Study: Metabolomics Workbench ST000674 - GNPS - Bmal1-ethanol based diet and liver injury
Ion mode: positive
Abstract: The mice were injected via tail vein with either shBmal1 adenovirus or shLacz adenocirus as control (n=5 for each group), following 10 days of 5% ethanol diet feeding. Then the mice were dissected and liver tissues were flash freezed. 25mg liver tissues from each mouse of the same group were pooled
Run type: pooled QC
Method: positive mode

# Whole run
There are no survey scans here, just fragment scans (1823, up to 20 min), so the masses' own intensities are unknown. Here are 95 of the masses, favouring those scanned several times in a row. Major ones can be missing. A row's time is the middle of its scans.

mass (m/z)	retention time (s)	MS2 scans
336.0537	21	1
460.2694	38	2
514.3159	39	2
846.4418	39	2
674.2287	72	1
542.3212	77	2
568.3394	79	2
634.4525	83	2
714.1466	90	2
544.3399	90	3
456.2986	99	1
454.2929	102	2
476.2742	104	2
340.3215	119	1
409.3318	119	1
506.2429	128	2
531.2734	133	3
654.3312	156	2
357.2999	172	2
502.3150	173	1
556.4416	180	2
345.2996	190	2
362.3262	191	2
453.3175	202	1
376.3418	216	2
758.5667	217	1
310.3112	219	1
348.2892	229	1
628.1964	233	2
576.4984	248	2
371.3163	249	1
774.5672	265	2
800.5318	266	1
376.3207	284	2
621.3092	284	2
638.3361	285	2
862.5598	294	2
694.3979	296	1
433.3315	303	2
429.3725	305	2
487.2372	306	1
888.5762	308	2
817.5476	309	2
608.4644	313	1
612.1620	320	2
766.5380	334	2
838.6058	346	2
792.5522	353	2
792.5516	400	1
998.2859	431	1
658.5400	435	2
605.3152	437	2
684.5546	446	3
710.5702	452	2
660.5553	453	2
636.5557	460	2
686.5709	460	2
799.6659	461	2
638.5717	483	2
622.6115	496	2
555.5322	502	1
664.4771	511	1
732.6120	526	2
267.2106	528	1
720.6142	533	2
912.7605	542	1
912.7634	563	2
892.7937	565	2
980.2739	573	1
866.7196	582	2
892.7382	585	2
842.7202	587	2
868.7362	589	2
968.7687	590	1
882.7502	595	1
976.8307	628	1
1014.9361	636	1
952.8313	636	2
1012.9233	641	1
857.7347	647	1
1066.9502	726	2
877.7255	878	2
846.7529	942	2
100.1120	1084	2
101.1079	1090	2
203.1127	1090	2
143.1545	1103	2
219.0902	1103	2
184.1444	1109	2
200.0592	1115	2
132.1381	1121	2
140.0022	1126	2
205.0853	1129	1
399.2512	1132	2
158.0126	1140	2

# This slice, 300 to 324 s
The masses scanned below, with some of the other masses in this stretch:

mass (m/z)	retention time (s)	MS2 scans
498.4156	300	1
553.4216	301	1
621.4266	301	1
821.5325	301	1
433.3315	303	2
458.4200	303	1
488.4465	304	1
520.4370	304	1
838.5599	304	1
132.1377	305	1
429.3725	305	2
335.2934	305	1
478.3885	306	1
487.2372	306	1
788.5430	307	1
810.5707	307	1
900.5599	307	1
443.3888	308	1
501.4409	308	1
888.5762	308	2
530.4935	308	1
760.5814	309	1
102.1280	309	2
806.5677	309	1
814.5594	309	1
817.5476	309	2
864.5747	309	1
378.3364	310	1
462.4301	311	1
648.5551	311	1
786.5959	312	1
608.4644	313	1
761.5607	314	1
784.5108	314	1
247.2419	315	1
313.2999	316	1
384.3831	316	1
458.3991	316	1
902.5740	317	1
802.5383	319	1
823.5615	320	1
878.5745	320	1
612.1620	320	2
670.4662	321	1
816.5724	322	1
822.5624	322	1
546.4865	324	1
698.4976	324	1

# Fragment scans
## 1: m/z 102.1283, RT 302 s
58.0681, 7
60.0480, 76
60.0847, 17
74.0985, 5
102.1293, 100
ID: Tentative composition C6H16N+.

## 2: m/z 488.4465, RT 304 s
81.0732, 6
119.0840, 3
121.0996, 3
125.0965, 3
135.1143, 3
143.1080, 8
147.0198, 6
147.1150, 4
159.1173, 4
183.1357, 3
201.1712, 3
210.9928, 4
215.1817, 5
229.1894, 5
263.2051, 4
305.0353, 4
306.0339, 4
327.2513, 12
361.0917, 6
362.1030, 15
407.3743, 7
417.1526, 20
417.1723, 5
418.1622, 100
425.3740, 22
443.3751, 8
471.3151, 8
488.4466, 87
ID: Tentative composition C32H58NO2+.

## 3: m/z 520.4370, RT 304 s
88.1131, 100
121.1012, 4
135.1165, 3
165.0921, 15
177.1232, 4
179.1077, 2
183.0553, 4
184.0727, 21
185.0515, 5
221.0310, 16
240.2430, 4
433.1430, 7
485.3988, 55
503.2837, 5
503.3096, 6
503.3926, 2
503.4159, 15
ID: Mass differences fit H2O + NH3 to 485.3988. Tentative formulas, best first: C32H58NO4+ 0.61. Assuming C32H58NO4+: assigned product ions: 485.3988 C32H53O3+, 165.0921 C10H13O2+.

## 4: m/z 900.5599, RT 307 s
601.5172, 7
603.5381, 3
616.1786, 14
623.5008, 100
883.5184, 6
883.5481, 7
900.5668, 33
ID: Lipid: PI 38:6 (C47H79O13P, [M+NH4]+).
Assigned peaks: m/z 601.5172 C39H69O4+; m/z 900.5668 C47H83NO13P+ (precursor)

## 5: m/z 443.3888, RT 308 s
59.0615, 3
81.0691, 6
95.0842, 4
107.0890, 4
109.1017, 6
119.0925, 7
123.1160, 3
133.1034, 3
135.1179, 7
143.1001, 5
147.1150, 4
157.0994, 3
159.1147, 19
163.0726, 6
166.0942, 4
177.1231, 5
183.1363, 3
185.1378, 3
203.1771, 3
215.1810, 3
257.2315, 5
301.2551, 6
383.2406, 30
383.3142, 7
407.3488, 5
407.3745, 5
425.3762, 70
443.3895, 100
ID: Ion formula C30H51O2+; adduct and structure open.
Assigned peaks: m/z 81.0691 C6H9+; m/z 109.1017 C8H13+; m/z 135.1179 C10H15+; m/z 215.1810 C16H23+; m/z 425.3762 C30H49O+; m/z 443.3895 C30H51O2+ (precursor)

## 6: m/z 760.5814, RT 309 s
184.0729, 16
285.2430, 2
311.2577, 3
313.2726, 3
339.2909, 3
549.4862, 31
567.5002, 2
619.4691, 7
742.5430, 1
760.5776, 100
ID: Level 3: PC 34:1 | C42H82NO8P | [M+H]+.
Assigned peaks: m/z 184.0729 C5H15NO4P+; m/z 285.2430 C17H33O3+; m/z 311.2577 C19H35O3+; m/z 313.2726 C19H37O3+; m/z 339.2909 C21H39O3+; m/z 549.4862 C35H65O4+; m/z 567.5002 C35H67O5+; m/z 619.4691 C34H68O7P+; m/z 760.5776 C42H83NO8P+ (precursor)

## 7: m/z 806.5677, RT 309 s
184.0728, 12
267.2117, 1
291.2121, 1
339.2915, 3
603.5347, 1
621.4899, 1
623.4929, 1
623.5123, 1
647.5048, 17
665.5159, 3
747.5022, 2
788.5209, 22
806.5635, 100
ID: Tentative composition C46H81NO8P+.
Assigned peaks: m/z 184.0728 C5H15NO4P+; m/z 339.2915 C21H39O3+; m/z 806.5635 C46H81NO8P+ (precursor)

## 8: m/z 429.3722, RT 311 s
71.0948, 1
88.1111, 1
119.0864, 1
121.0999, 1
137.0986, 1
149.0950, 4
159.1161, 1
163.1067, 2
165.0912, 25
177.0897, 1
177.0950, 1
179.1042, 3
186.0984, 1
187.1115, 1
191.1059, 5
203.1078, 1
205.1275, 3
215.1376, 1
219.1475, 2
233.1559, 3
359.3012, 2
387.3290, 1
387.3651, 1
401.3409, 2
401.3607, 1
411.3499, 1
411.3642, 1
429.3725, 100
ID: Ion formula C29H49O2+; adduct and structure open.
Assigned peaks: m/z 159.1161 C12H15+; m/z 165.0912 C10H13O2+; m/z 187.1115 C13H15O+; m/z 191.1059 C12H15O2+; m/z 203.1078 C13H15O2+; m/z 387.3651 C27H47O+; m/z 401.3409 C27H45O2+; m/z 429.3725 C29H49O2+ (precursor)

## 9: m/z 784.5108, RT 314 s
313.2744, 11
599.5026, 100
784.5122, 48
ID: Ion formula C42H75NO10P+; adduct and structure open. Likely class: Glycerophospholipids.
Assigned peaks: m/z 313.2744 C19H37O3+; m/z 599.5026 C39H67O4+; m/z 784.5122 C42H75NO10P+ (precursor)

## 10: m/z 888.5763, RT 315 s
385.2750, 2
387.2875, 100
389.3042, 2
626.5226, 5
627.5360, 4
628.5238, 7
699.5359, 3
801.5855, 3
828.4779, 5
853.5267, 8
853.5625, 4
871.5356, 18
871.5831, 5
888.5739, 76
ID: C50H83NO10P+; most likely C50H79O10P as [M+NH4]+. No structure assigned. Likely class: Glycerophospholipids.
Assigned peaks: m/z 387.2875 C25H39O3+; m/z 627.5360 C41H71O4+; m/z 888.5739 C50H83NO10P+ (precursor)

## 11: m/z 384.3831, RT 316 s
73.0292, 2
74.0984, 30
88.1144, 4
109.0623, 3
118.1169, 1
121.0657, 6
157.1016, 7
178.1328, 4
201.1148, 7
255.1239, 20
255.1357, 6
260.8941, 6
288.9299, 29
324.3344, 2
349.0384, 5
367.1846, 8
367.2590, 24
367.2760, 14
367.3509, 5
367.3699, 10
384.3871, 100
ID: Ion formula C24H50NO2+; adduct and structure open. This scan alone may not settle the call.

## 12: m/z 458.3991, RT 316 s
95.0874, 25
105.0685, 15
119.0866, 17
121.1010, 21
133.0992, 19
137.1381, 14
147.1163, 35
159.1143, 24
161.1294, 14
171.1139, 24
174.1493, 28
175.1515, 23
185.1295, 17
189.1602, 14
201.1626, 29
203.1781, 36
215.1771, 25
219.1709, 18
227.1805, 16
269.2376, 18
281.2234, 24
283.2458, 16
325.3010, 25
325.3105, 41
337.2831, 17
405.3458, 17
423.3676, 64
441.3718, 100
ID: Ion formula C30H52NO2+; adduct and structure open.

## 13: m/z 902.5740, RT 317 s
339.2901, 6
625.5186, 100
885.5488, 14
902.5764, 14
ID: C47H85NO13P+; most likely C47H81O13P as [M+NH4]+. No structure assigned. Likely class: Glycerophospholipids.
Assigned peaks: m/z 339.2901 C21H39O3+; m/z 885.5488 C47H82O13P+; m/z 902.5764 C47H85NO13P+ (precursor)

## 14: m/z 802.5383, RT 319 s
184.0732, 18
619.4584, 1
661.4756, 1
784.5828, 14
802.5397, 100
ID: C46H77NO8P+; most likely C46H76NO8P as [M+H]+. No structure assigned. Likely class: Glycerophospholipids.
Assigned peaks: m/z 184.0732 C5H15NO4P+; m/z 661.4756 C43H66O3P+; m/z 802.5397 C46H77NO8P+ (precursor)

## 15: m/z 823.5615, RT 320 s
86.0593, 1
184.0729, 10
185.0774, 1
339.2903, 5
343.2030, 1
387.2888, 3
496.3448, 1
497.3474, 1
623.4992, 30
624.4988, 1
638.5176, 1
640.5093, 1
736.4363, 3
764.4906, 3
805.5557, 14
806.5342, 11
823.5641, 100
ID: A weak lead: PC 38:6;O, C46H80NO9P, [M+H]+. What was isolated is the M+1 isotope of that ion.

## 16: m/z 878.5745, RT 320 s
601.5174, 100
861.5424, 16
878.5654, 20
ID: C45H85NO13P+; most likely C45H81O13P as [M+NH4]+. No structure assigned. Likely class: Glycerophospholipids.
Assigned peaks: m/z 601.5174 C39H69O4+; m/z 878.5654 C45H85NO13P+ (precursor)

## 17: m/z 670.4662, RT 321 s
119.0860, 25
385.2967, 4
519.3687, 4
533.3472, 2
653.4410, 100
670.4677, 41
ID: C40H64NO7+; most likely C40H60O7 as [M+NH4]+. No structure assigned.
Assigned peaks: m/z 119.0860 C9H11+; m/z 519.3687 C31H51O6+; m/z 653.4410 C40H61O7+; m/z 670.4677 C40H64NO7+ (precursor)

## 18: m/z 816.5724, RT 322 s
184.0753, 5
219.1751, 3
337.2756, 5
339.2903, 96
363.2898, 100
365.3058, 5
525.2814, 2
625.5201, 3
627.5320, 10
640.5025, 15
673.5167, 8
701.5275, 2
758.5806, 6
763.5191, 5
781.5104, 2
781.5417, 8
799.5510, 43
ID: C44H83NO10P+; most likely C44H79O10P as [M+NH4]+. No structure assigned. Likely class: Glycerophospholipids.
Assigned peaks: m/z 184.0753 C12H10NO+; m/z 337.2756 C21H37O3+; m/z 339.2903 C21H39O3+; m/z 363.2898 C23H39O3+; m/z 365.3058 C23H41O3+; m/z 627.5320 C41H71O4+; m/z 673.5167 C38H74O7P+; m/z 781.5417 C44H78O9P+; m/z 799.5510 C44H80O10P+

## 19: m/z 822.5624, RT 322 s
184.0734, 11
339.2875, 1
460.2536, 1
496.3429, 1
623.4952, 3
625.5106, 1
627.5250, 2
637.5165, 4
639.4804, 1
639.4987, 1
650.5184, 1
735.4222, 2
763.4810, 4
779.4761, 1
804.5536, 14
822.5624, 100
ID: Likely the lipid PC 38:6;O (C46H80NO9P, [M+H]+).
Assigned peaks: m/z 184.0734 C5H15NO4P+; m/z 339.2875 C21H39O3+; m/z 804.5536 C46H79NO8P+; m/z 822.5624 C46H81NO9P+ (precursor)

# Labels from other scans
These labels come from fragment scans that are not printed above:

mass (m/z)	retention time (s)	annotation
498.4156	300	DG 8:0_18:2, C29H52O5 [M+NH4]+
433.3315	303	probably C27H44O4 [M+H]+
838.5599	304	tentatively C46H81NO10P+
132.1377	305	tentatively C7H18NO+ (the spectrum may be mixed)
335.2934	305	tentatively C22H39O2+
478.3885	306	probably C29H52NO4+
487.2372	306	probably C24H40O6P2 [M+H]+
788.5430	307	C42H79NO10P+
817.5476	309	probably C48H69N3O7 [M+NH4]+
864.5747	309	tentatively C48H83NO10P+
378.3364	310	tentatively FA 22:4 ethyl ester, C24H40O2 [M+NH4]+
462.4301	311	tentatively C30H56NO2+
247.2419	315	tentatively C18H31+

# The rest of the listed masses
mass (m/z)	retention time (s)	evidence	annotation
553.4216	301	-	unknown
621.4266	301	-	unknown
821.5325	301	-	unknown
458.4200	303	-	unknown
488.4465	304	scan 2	tentatively C32H58NO2+
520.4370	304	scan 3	unknown
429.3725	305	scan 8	C29H49O2+
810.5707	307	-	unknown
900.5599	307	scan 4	PI 38:6, C47H79O13P [M+NH4]+
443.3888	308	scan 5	C30H51O2+
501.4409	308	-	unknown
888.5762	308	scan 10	probably C50H79O10P [M+NH4]+
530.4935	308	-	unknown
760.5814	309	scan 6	PC 34:1, C42H82NO8P [M+H]+
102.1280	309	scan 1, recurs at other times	tentatively C6H16N+ (perhaps background, or a peak's tail)
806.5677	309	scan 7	tentatively C46H81NO8P+
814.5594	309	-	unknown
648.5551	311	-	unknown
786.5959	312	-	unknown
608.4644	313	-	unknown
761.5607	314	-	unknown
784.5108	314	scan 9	C42H75NO10P+
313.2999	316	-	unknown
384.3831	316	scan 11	probably C24H50NO2+
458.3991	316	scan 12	probably C30H52NO2+
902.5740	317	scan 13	probably C47H81O13P [M+NH4]+
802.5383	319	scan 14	probably C46H76NO8P [M+H]+
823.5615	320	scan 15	perhaps an isotope peak of C46H81NO9P+
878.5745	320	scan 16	probably C45H81O13P [M+NH4]+
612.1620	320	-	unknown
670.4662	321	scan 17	probably C40H60O7 [M+NH4]+
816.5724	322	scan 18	probably C44H79O10P [M+NH4]+
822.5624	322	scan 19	likely PC 38:6;O, C46H80NO9P [M+H]+
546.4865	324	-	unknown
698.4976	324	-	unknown